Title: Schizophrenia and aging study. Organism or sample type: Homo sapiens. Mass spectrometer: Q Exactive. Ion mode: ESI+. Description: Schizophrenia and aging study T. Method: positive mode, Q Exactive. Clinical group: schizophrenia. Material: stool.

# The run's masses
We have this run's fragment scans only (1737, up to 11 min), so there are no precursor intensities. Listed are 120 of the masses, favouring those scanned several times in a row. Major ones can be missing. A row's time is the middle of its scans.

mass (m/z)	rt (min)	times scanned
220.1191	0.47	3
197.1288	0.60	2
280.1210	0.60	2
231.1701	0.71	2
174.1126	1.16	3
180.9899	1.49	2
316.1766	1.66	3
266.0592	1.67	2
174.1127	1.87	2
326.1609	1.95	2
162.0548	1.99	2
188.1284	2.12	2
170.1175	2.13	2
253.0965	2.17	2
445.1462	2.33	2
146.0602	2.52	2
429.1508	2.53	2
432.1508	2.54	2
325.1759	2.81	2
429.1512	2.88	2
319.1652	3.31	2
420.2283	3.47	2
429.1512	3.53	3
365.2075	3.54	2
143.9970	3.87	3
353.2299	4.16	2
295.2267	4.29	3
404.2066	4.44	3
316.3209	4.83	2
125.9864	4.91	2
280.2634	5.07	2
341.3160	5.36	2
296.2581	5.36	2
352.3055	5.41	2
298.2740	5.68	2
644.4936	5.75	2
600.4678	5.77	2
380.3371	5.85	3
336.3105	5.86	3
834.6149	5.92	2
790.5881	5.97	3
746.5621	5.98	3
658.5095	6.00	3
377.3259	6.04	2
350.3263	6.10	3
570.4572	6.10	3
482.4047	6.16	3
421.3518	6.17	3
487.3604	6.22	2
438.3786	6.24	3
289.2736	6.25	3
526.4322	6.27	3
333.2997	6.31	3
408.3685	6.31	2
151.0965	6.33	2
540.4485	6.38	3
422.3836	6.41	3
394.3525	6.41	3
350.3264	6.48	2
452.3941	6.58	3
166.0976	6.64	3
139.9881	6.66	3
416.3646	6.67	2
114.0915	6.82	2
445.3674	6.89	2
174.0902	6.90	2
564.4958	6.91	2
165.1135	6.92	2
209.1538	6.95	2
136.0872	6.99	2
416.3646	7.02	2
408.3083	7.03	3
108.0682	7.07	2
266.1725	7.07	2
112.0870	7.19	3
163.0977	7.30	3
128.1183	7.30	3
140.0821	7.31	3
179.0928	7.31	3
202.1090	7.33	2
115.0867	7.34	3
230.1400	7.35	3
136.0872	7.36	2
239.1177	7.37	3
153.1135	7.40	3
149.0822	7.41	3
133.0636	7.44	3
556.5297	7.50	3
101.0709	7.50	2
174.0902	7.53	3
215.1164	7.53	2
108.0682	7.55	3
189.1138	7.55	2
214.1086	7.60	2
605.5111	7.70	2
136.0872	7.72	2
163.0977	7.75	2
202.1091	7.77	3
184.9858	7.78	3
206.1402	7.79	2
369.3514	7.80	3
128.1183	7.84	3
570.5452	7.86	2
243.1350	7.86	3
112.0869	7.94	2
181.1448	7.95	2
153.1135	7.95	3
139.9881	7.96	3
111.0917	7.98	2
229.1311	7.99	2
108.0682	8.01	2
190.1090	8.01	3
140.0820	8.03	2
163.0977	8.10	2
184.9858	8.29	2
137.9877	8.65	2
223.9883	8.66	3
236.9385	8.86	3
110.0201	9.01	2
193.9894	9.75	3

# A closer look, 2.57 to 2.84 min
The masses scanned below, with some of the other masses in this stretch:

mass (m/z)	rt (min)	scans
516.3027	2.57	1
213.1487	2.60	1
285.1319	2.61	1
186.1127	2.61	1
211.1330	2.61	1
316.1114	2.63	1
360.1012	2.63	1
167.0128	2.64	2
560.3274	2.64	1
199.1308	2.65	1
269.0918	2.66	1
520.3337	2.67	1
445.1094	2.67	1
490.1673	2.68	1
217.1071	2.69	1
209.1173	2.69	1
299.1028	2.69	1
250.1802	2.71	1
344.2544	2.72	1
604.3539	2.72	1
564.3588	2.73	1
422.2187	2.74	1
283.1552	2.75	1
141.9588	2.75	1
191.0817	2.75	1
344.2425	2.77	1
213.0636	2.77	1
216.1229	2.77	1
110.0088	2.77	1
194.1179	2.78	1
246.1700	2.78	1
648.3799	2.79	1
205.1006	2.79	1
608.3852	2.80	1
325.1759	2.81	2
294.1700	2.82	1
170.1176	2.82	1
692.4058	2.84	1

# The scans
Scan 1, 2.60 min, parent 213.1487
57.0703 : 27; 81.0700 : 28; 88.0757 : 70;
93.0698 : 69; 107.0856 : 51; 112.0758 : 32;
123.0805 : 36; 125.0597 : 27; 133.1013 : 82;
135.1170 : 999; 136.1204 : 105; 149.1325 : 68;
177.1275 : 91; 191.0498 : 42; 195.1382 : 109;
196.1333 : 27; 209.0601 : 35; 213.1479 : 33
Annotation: Ion formula C12H21O3+; adduct and structure open.
Peaks:
- 213.1479 C12H21O3+ precursor
- 195.1382 C12H19O2+ (loss of H2O)
- 177.1275 C12H17O+ (loss of 2 H2O)
- 149.1325 C11H17+ (loss of CH2O2 + H2O)
- 135.1170 C10H15+ (loss of C2H6O3)
- 133.1013 C10H13+
- 107.0856 C8H11+ (loss of C4H10O3)
- 93.0698 C7H9+ (loss of C5H12O3)

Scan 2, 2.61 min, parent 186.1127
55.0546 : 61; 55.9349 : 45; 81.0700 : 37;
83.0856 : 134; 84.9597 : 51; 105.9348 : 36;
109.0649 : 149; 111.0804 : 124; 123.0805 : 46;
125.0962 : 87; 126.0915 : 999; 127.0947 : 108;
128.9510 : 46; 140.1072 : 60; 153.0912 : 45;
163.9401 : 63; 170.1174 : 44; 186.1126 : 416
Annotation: Ion formula C9H16NO3+; adduct and structure open.
Peaks:
- 186.1126 C9H16NO3+ precursor
- 140.1072 C8H14NO+ (loss of CH2O2)
- 126.0915 C7H12NO+ (loss of C2H4O2)
- 125.0962 C8H13O+ (loss of CH3NO2)
- 123.0805 C8H11O+ (loss of CH5NO2)
- 111.0804 C7H11O+ (loss of C2H5NO2)
- 109.0649 C7H9O+ (loss of C2H7NO2)
- 83.0856 C6H11+ (loss of C3H5NO3)
- 55.0546 C4H7+ (loss of C5H9NO3)

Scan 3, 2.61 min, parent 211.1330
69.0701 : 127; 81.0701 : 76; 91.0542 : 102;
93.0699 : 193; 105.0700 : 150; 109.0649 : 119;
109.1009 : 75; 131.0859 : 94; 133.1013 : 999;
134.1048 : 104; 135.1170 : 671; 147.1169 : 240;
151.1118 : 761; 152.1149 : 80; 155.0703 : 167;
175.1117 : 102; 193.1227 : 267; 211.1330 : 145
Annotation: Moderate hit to Jasmonic acid, C(=CCC)CC1C(=O)CCC1CC(=O)O; C12H18O3 as [M+H]+. The formula is firmer than the structure.
Peaks:
- 211.1330 C12H19O3+ precursor
- 193.1227 C12H17O2+ (loss of H2O)
- 175.1117 C12H15O+ (loss of 2 H2O)
- 155.0703 C8H11O3+ (loss of C4H8)
- 151.1118 C10H15O+ (loss of C2H4O2)
- 147.1169 C11H15+ (loss of CH2O2 + H2O)
- 133.1013 C10H13+ (loss of C2H6O3)
- 131.0859 C10H11+
- 109.1009 C8H13+ (loss of C4H6O3)
- 109.0649 C7H9O+ (loss of C5H10O2)
- 105.0700 C8H9+ (loss of C4H10O3)
- 93.0699 C7H9+ (loss of C5H10O3)
- 91.0542 C7H7+ (loss of C5H12O3)
- 81.0701 C6H9+ (loss of C6H10O3)
- 69.0701 C5H9+ (loss of C7H10O3)

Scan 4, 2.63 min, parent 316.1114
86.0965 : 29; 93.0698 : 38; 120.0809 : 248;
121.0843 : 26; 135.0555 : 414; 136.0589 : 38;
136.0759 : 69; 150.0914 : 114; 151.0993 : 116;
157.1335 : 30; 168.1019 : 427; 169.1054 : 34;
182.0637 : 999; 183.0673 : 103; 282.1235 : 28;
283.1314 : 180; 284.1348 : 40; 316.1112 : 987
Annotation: [M+H]+ of C16H17N3O2S, probably 5-O-Desmethyl Omeprazole Sulfide, COc1c(C)cnc(CSc2nc3ccc(O)cc3[nH]2)c1C.
Structure candidates for C16H17N3O2S [M+H]+, most likely first:
- 5-O-Desmethyl Omeprazole Sulfide, COc1c(C)cnc(CSc2nc3ccc(O)cc3[nH]2)c1C: 77%
- none of these: 23%
Peaks:
- 316.1112 C16H18N3O2S+ precursor
- 283.1314 C16H17N3O2+•
- 182.0637 C9H12NOS+ (*SCc1ncc(C)c(OC)c1C)
- 168.1019 C9H14NO2+ (loss of C7H4N2S)
- 151.0993 C9H13NO+•
- 150.0914 C9H12NO+ (*Cc1ncc(C)c(OC)c1C)
- 136.0759 C8H10NO+ (*c1ncc(C)c(OC)c1C)
- 135.0555 C7H7N2O+ (*c1nc2ccc(O)cc2[nH]1)
- 120.0809 C8H10N+ (loss of C8H8N2O2S)

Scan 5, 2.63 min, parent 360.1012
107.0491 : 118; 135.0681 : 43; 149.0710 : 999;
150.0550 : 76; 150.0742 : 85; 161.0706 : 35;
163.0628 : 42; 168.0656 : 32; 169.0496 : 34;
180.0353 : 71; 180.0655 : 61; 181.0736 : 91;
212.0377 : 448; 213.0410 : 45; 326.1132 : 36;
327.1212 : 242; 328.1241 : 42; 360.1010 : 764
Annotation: Putatively Omeprazole sulfide 5-carboxylic acid (C17H17N3O4S, [M+H]+): COc1ccc2[nH]c(SCc3ncc(C(=O)O)c(OC)c3C)nc2c1.
Peaks:
- 360.1010 C17H18N3O4S+ precursor
- 327.1212 C17H17N3O4+•
- 326.1132 C17H16N3O4+ (loss of H2S)
- 212.0377 C9H10NO3S+ (*SCc1ncc(C(=O)O)c(OC)c1C)
- 180.0655 C9H10NO3+ (*Cc1ncc(C(=O)O)c(OC)c1C)
- 161.0706 C9H9N2O+ (loss of C8H9NO3S)
- 150.0550 C8H8NO2+
- 149.0710 C8H9N2O+ (*c1nc2cc(OC)ccc2[nH]1)

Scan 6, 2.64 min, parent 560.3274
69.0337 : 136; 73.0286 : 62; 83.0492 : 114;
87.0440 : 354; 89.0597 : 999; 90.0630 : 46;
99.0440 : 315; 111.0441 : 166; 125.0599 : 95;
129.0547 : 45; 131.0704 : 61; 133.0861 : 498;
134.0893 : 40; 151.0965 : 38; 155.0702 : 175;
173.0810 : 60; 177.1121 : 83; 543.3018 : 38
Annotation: C24H50NO13+; most likely C24H46O13 as [M+NH4]+. No structure assigned.
Peaks:
- 177.1121 C8H17O4+
- 173.0810 C8H13O4+
- 155.0702 C8H11O3+
- 133.0861 C6H13O3+
- 131.0704 C6H11O3+
- 129.0547 C6H9O3+
- 125.0599 C7H9O2+
- 111.0441 C6H7O2+
- 99.0440 C5H7O2+
- 89.0597 C4H9O2+
- 87.0440 C4H7O2+
- 83.0492 C5H7O+
- 73.0286 C3H5O2+
- 69.0337 C4H5O+

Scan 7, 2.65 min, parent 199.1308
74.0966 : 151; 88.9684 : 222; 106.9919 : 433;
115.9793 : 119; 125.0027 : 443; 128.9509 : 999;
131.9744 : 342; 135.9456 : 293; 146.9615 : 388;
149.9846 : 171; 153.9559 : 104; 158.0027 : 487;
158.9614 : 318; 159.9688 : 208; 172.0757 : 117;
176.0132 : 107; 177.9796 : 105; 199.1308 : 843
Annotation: Fragments with one fitting formula: 74.0966 C4H12N+. Formula: undetermined. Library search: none.

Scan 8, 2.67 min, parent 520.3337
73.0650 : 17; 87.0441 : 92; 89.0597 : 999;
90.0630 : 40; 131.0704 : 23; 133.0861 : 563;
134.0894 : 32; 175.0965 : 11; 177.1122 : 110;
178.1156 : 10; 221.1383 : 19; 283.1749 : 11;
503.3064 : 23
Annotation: Putatively undecaethylene glycol (C22H46O12, [M+NH4]+): OCCOCCOCCOCCOCCOCCOCCOCCOCCOCCOCCO.
Peaks:
- 503.3064 C22H47O12+ (loss of NH3)
- 221.1383 C10H21O5+ (*CCOCCOCCOCCOCCO)
- 177.1122 C8H17O4+ (*CCOCCOCCOCCO)
- 175.0965 C8H15O4+
- 133.0861 C6H13O3+ (*CCOCCOCCO)
- 131.0704 C6H11O3+
- 89.0597 C4H9O2+ (*CCOCCO)
- 87.0441 C4H7O2+
- 73.0650 C4H9O+

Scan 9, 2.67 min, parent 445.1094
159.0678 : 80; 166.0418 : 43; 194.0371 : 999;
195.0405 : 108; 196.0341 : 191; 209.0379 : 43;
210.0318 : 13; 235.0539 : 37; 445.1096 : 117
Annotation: C21H22ClN4O3S+; most likely C21H21ClN4O3S as [M+H]+. No structure assigned.
Structure candidates for C21H21ClN4O3S [M+H]+, most likely first:
- O=C1Cc2cc(CCN3CCN(C4=NS(=O)(=O)c5ccccc54)CC3)c(Cl)cc2N1: 43%
- O=C1Cc2cc(CCN3CCN(C4=NS(=O)c5c(O)cccc54)CC3)c(Cl)cc2N1 (in silico): 3%
- none of these: 54%
Peaks:
- 445.1096 C21H22ClN4O3S+ precursor
- 196.0341 C13H8S+•
- 194.0371 C10H9ClNO+
- 166.0418 C9H9ClN+
- 159.0678 C7H12ClN2+

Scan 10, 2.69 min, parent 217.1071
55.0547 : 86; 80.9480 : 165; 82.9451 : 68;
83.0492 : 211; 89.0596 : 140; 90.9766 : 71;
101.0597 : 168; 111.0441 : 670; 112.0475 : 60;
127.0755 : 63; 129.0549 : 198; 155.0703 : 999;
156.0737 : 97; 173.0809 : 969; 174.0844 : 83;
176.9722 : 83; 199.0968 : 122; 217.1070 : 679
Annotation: Tentatively Lactone G (AA-DEG), O=C1CCCCC(=O)OCCOCCO1 (C10H16O5, [M+H]+).
Structure candidates for C10H16O5 [M+H]+, most likely first:
- Lactone G (AA-DEG), O=C1CCCCC(=O)OCCOCCO1: 61%
- none of these: 39%
Peaks:
- 217.1070 C10H17O5+ precursor
- 199.0968 C10H15O4+ (loss of H2O)
- 173.0809 C8H13O4+ (loss of C2H4O)
- 155.0703 C8H11O3+ (loss of C2H6O2)
- 129.0549 C6H9O3+ (loss of C4H8O2)
- 127.0755 C7H11O2+ (loss of C3H6O3)
- 111.0441 C6H7O2+ (loss of C4H10O3)
- 101.0597 C5H9O2+ (loss of C5H8O3)
- 89.0596 C4H9O2+ (loss of C6H8O3)
- 83.0492 C5H7O+ (loss of C5H10O4)
- 55.0547 C4H7+ (loss of C6H10O5)

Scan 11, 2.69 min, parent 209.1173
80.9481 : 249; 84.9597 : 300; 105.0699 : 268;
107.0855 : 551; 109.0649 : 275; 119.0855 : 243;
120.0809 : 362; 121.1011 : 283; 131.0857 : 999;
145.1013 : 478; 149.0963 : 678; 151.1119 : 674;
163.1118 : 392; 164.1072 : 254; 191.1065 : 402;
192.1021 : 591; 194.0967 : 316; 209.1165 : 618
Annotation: Precursor ion composition C12H17O3+; no structure assigned.
Peaks:
- 209.1165 C12H17O3+ precursor
- 191.1065 C12H15O2+ (loss of H2O)
- 163.1118 C11H15O+ (loss of CH2O2)
- 151.1119 C10H15O+ (loss of C2H2O2)
- 149.0963 C10H13O+ (loss of C2H4O2)
- 145.1013 C11H13+ (loss of CH2O2 + H2O)
- 131.0857 C10H11+ (loss of C2H6O3)
- 121.1011 C9H13+ (loss of C3H4O3)
- 119.0855 C9H11+ (loss of C3H6O3)
- 109.0649 C7H9O+ (loss of C5H8O2)
- 107.0855 C8H11+ (loss of C4H6O3)
- 105.0699 C8H9+ (loss of C4H8O3)

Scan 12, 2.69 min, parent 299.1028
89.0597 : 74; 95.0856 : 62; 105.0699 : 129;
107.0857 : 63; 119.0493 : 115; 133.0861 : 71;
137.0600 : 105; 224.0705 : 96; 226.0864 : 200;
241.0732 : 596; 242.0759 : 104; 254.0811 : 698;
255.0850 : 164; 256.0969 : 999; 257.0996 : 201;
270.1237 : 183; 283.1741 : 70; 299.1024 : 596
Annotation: Mass differences fit HNCO to 256.0969, CH3NO to 254.0811. Fragments with one fitting formula: 137.0600 C8H9O2+, 133.0861 C6H13O3+, 107.0857 C8H11+, 105.0699 C8H9+, 95.0856 C7H11+, 89.0597 C4H9O2+. Tentative formulas, best first: C16H15N2O4+, score 0.49. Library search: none.

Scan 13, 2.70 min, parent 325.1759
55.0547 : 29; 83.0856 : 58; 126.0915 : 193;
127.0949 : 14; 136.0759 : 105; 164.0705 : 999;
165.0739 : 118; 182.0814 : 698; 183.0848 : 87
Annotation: C16H25N2O5+; most likely C16H24N2O5 as [M+H]+. No structure assigned. This scan alone may not settle the call.
Peaks:
- 182.0814 C9H12NO3+ (loss of C7H13NO2)
- 164.0705 C9H10NO2+ (loss of C7H15NO3)
- 136.0759 C8H10NO+ (loss of C8H15NO4)
- 126.0915 C7H12NO+ (loss of C9H13NO4)
- 83.0856 C6H11+

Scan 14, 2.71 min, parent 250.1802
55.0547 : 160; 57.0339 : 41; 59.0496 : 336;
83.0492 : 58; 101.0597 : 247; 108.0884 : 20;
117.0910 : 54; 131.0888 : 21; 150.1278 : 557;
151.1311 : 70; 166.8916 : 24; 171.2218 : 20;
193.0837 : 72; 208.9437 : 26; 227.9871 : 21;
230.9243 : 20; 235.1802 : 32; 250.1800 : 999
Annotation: Ion formula C15H24NO2+; adduct and structure open.
Peaks:
- 250.1800 C15H24NO2+ precursor
- 150.1278 C10H16N+ (loss of C5H8O2)
- 117.0910 C6H13O2+ (loss of C9H11N)
- 101.0597 C5H9O2+ (loss of C10H15N)
- 83.0492 C5H7O+ (loss of C10H17NO)
- 59.0496 C3H7O+ (loss of C12H17NO)
- 57.0339 C3H5O+ (loss of C12H19NO)
- 55.0547 C4H7+ (loss of C11H17NO2)

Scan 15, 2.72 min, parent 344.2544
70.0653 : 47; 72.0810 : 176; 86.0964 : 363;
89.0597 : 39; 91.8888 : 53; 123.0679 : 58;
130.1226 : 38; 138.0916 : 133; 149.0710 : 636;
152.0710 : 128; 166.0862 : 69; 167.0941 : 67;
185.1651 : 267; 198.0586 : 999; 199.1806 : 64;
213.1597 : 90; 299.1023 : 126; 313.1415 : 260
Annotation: Ion formula C17H34N3O4+; adduct and structure open. Likely class: Polypeptides. This scan alone may not settle the call.
Peaks:
- 213.1597 C11H21N2O2+ (loss of C6H13NO2)
- 199.1806 C11H23N2O+ (loss of C6H11NO3)
- 185.1651 C10H21N2O+ (loss of C7H13NO3)
- 166.0862 C9H12NO2+
- 152.0710 C8H10NO2+
- 149.0710 C8H9N2O+
- 138.0916 C8H12NO+
- 86.0964 C5H12N+
- 72.0810 C4H10N+
- 70.0653 C4H8N+

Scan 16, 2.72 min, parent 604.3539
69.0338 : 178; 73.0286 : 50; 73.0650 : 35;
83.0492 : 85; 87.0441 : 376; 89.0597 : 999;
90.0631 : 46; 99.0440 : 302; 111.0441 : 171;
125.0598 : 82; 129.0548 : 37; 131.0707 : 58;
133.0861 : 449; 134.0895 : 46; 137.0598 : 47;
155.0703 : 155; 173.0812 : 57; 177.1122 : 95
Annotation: C26H54NO14+; most likely C26H50O14 as [M+NH4]+. No structure assigned.
Peaks:
- 177.1122 C8H17O4+
- 173.0812 C8H13O4+
- 155.0703 C8H11O3+
- 137.0598 C8H9O2+
- 133.0861 C6H13O3+
- 131.0707 C6H11O3+
- 125.0598 C7H9O2+
- 111.0441 C6H7O2+
- 99.0440 C5H7O2+
- 89.0597 C4H9O2+
- 87.0441 C4H7O2+
- 83.0492 C5H7O+
- 73.0286 C3H5O2+
- 69.0338 C4H5O+

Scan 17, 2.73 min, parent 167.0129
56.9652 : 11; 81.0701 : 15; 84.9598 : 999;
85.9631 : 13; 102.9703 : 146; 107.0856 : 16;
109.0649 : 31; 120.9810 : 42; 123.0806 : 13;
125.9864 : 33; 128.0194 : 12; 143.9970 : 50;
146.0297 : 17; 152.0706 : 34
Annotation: Reads as inorganic or metal-containing ion.

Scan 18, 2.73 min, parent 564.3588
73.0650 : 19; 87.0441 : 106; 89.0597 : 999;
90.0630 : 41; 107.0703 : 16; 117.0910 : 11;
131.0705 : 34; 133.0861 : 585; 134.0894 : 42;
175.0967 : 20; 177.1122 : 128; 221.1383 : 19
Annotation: dodecaethylene glycol, C24H50O13, [M+NH4]+, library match (level 2). SMILES OCCOCCOCCOCCOCCOCCOCCOCCOCCOCCOCCOCCO.
Peaks:
- 221.1383 C10H21O5+ (*CCOCCOCCOCCOCCO)
- 177.1122 C8H17O4+ (*CCOCCOCCOCCO)
- 175.0967 C8H15O4+
- 133.0861 C6H13O3+ (*CCOCCOCCO)
- 131.0705 C6H11O3+
- 117.0910 C6H13O2+
- 89.0597 C4H9O2+ (*CCOCCO)
- 87.0441 C4H7O2+
- 73.0650 C4H9O+

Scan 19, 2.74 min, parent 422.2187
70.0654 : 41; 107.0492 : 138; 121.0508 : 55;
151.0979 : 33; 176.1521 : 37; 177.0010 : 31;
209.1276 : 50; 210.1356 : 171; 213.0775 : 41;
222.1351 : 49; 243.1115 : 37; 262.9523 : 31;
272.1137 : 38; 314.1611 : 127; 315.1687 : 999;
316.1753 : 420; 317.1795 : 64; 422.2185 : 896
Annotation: Fragments with one fitting formula: 121.0508 C5H5N4+, 107.0492 C7H7O+. Formula: undetermined. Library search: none.

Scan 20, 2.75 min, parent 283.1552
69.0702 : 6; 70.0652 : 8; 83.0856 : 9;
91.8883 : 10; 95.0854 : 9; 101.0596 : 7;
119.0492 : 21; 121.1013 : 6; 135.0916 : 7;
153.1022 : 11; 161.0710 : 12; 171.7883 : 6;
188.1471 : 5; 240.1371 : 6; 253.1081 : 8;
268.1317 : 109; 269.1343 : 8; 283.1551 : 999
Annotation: Tentative formulas, best first: C16H19N4O+, score 0.77. Top candidate: [M+H]+ of C16H18N4O. Under C16H19N4O+: assigned ions: 253.1081 C14H13N4O+, 161.0710 C9H9N2O+, 153.1022 C8H13N2O+, 135.0916 C8H11N2+, 121.1013 C9H13+, 119.0492 C8H7O+, 95.0854 C7H11+, 83.0856 C6H11+, 70.0652 C4H8N+, 69.0702 C5H9+. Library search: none.

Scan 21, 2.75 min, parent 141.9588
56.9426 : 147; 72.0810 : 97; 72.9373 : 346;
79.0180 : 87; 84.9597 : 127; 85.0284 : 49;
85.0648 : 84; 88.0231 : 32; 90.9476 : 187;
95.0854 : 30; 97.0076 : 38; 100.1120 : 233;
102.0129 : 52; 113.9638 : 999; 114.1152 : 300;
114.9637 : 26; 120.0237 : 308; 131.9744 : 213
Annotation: Reads as inorganic or metal-containing ion.

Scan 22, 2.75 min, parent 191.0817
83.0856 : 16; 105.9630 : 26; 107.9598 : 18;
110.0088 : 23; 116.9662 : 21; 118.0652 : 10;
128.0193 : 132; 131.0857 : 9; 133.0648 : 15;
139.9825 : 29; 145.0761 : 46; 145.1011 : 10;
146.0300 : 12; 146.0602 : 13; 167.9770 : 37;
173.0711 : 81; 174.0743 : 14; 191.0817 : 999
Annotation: Ion formula C10H11N2O2+; adduct and structure open. May be an in-source fragment.

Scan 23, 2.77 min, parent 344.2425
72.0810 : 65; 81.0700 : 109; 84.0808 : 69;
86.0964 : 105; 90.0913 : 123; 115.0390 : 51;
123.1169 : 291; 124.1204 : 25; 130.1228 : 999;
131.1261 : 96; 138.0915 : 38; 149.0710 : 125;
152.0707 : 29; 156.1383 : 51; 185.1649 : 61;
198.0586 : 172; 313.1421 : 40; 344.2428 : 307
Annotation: C18H34NO5+; most likely C18H33NO5 as [M+H]+. No structure assigned.
Peaks:
- 344.2428 C18H34NO5+ precursor
- 156.1383 C9H18NO+ (loss of C9H16O4)
- 130.1228 C7H16NO+
- 123.1169 C9H15+
- 115.0390 C5H7O3+
- 90.0913 C4H12NO+
- 86.0964 C5H12N+
- 84.0808 C5H10N+
- 81.0700 C6H9+
- 72.0810 C4H10N+

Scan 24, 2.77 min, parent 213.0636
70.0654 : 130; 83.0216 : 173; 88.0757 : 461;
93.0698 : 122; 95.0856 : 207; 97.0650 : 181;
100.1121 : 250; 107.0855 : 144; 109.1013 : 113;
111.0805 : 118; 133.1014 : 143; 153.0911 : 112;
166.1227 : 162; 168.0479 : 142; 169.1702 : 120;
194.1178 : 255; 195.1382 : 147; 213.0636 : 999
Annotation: Fragments with one fitting formula: 97.0650 C6H9O+, 93.0698 C7H9+, 88.0757 C4H10NO+, 70.0654 C4H8N+. Commonly read as 70.0654 (proline immonium), though other structures fit. Formula: undetermined. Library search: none.

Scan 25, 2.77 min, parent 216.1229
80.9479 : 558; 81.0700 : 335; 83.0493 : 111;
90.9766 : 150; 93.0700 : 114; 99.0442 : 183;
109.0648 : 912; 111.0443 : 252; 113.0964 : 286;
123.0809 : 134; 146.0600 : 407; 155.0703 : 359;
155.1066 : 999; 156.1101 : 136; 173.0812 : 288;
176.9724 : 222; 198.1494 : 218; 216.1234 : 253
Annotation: Ion formula C10H18NO4+; adduct and structure open.
Peaks:
- 216.1234 C10H18NO4+ precursor
- 173.0812 C8H13O4+ (loss of C2H5N)
- 155.1066 C9H15O2+ (loss of CH3NO2)
- 155.0703 C8H11O3+ (loss of C2H7NO)
- 146.0600 C9H8NO+
- 123.0809 C8H11O+ (loss of C2H7NO3)
- 113.0964 C7H13O+ (loss of C3H5NO3)
- 111.0443 C6H7O2+ (loss of C4H11NO2)
- 109.0648 C7H9O+ (loss of C3H9NO3)
- 99.0442 C5H7O2+ (loss of C5H11NO2)
- 93.0700 C7H9+ (loss of C3H9NO4)
- 83.0493 C5H7O+ (loss of C5H11NO3)
- 81.0700 C6H9+ (loss of C4H9NO4)

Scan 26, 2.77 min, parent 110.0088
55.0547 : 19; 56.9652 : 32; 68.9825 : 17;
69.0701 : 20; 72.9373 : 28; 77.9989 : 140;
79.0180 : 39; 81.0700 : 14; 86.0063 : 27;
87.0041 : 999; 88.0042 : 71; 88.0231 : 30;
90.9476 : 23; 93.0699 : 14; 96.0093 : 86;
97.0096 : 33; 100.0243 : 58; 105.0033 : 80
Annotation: Reads as magnesium adduct ion (MgC3H4NO2+).

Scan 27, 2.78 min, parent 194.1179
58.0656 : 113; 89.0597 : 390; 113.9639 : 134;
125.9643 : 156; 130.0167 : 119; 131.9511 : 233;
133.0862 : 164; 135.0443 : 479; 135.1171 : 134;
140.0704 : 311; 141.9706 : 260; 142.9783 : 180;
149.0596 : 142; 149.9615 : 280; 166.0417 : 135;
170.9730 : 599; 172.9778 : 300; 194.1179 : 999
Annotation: Tentative composition C11H16NO2+. This scan alone may not settle the call.

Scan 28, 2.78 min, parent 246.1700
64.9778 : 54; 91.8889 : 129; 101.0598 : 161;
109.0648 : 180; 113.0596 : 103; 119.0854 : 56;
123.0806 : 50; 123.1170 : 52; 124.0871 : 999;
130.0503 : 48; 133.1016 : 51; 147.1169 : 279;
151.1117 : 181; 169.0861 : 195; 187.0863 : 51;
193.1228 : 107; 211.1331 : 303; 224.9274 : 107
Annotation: C12H24NO4+; most likely C12H20O4 as [M+NH4]+. No structure assigned.
Peaks:
- 211.1331 C12H19O3+ (loss of H2O + NH3)
- 193.1228 C12H17O2+ (loss of 2 H2O + NH3)
- 169.0861 C9H13O3+
- 151.1117 C10H15O+
- 147.1169 C11H15+
- 133.1016 C10H13+
- 123.1170 C9H15+ (loss of C3H9NO4)
- 123.0806 C8H11O+
- 119.0854 C9H11+
- 113.0596 C6H9O2+ (loss of C6H15NO2)
- 109.0648 C7H9O+
- 101.0598 C5H9O2+ (loss of C7H15NO2)

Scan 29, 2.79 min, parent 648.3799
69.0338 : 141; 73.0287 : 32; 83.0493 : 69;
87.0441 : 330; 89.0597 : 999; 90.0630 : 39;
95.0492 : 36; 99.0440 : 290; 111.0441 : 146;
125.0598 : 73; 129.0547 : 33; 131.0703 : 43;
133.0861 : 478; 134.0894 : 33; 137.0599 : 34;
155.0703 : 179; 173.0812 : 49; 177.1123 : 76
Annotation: C28H58NO15+; most likely C28H54O15 as [M+NH4]+. No structure assigned.
Structure candidates for C28H54O15 [M+NH4]+, most likely first:
- OCCOCCOCCOCCOCCOCCOC1COC2C(OCCOCCOCCOCCOCCO)COC12 (in silico): 14%
- none of these: 86%
Peaks:
- 177.1123 C8H17O4+
- 173.0812 C8H13O4+
- 155.0703 C8H11O3+
- 133.0861 C6H13O3+
- 131.0703 C6H11O3+
- 125.0598 C7H9O2+
- 111.0441 C6H7O2+
- 99.0440 C5H7O2+
- 89.0597 C4H9O2+
- 87.0441 C4H7O2+
- 83.0493 C5H7O+
- 69.0338 C4H5O+

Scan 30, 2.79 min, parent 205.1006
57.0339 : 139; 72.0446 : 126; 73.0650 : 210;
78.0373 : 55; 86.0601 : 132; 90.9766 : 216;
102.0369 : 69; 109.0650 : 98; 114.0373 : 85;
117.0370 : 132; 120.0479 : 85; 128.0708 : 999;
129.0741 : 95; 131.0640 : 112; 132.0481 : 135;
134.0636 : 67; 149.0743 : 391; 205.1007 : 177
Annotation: C8H17N2O2S+; most likely C8H16N2O2S as [M+H]+. No structure assigned.
Structure candidates for C8H16N2O2S [M+H]+, most likely first:
- CCC(=O)NCCC(=O)NCCS (in silico): 10%
- none of these: 90%
Peaks:
- 205.1007 C8H17N2O2S+ precursor
- 149.0743 C5H13N2OS+ (loss of C3H4O)
- 134.0636 C5H12NOS+ (loss of C3H5NO)
- 132.0481 C5H10NOS+ (loss of C3H7NO)
- 131.0640 C5H11N2S+ (loss of C3H6O2)
- 128.0708 C6H10NO2+ (loss of C2H7NS)
- 120.0479 C4H10NOS+ (loss of C4H7NO)
- 117.0370 C5H9OS+ (loss of C3H8N2O)
- 114.0373 C5H8NS+ (loss of C3H9NO2)
- 109.0650 C7H9O+
- 102.0369 C4H8NS+ (loss of C4H9NO2)
- 86.0601 C4H8NO+ (loss of C4H9NOS)
- 78.0373 C2H8NS+ (loss of C6H9NO2)
- 73.0650 C4H9O+ (loss of C4H8N2OS)
- 72.0446 C3H6NO+ (loss of C5H11NOS)
- 57.0339 C3H5O+ (loss of C5H12N2OS)

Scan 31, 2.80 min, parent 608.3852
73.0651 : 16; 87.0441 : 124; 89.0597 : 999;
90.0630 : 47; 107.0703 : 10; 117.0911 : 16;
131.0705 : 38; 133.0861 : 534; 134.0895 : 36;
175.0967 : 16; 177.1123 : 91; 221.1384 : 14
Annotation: Formula C26H54O14, ion [M+NH4]+. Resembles HO-PEG13-OH (C(CO)OCCOCCOCCOCCOCCOCCOCCOCCOCCOCCOCCOCCO) but not peak for peak; possibly an isomer.
Peaks:
- 221.1384 C10H21O5+
- 177.1123 C8H17O4+
- 133.0861 C6H13O3+
- 117.0911 C6H13O2+
- 89.0597 C4H9O2+
- 87.0441 C4H7O2+
- 73.0651 C4H9O+

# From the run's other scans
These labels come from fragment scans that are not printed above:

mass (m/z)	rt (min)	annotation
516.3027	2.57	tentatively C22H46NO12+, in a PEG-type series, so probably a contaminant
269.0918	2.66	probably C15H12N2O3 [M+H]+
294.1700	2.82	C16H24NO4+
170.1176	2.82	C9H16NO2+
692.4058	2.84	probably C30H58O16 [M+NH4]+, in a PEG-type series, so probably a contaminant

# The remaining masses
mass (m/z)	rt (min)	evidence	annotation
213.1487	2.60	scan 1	C12H21O3+
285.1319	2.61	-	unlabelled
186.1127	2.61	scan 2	C9H16NO3+
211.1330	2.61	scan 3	tentatively Jasmonic acid or an isomer, C12H18O3 [M+H]+
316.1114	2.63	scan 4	likely 5-O-Desmethyl Omeprazole Sulfide, C16H17N3O2S [M+H]+
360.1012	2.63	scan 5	putatively Omeprazole sulfide 5-carboxylic acid, C17H17N3O4S [M+H]+
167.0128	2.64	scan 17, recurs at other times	probably an inorganic or metal-containing ion (perhaps background, or a peak's tail)
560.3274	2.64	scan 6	probably C24H46O13 [M+NH4]+, in a PEG-type series, so probably a contaminant
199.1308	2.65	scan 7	unlabelled
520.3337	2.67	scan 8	putatively undecaethylene glycol, C22H46O12 [M+NH4]+, usually a lab contaminant
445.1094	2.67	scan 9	probably C21H21ClN4O3S [M+H]+
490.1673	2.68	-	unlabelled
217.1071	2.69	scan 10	tentatively Lactone G (AA-DEG), C10H16O5 [M+H]+, usually a lab contaminant
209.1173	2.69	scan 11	C12H17O3+
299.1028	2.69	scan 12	unlabelled
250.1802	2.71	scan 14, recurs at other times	C15H24NO2+ (perhaps background, or a peak's tail)
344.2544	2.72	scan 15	probably C17H34N3O4+
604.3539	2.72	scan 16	probably C26H50O14 [M+NH4]+, in a PEG-type series, so probably a contaminant
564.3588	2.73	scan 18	putatively dodecaethylene glycol, C24H50O13 [M+NH4]+, usually a lab contaminant
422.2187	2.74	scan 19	unlabelled
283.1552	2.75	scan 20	unlabelled
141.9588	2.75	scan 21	probably an inorganic or metal-containing ion
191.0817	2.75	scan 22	probably C10H11N2O2+
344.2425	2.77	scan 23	probably C18H33NO5 [M+H]+
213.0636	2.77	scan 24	unlabelled
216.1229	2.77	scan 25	C10H18NO4+
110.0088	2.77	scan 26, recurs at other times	probably a magnesium adduct ion (perhaps background, or a peak's tail)
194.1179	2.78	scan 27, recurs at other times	tentatively C11H16NO2+ (perhaps background, or a peak's tail)
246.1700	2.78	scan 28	probably C12H20O4 [M+NH4]+
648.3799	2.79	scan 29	probably C28H54O15 [M+NH4]+, in a PEG-type series, so probably a contaminant
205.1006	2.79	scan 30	probably C8H16N2O2S [M+H]+
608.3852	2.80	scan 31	tentatively HO-PEG13-OH or an isomer, C26H54O14 [M+NH4]+, usually a lab contaminant
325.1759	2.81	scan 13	probably C16H24N2O5 [M+H]+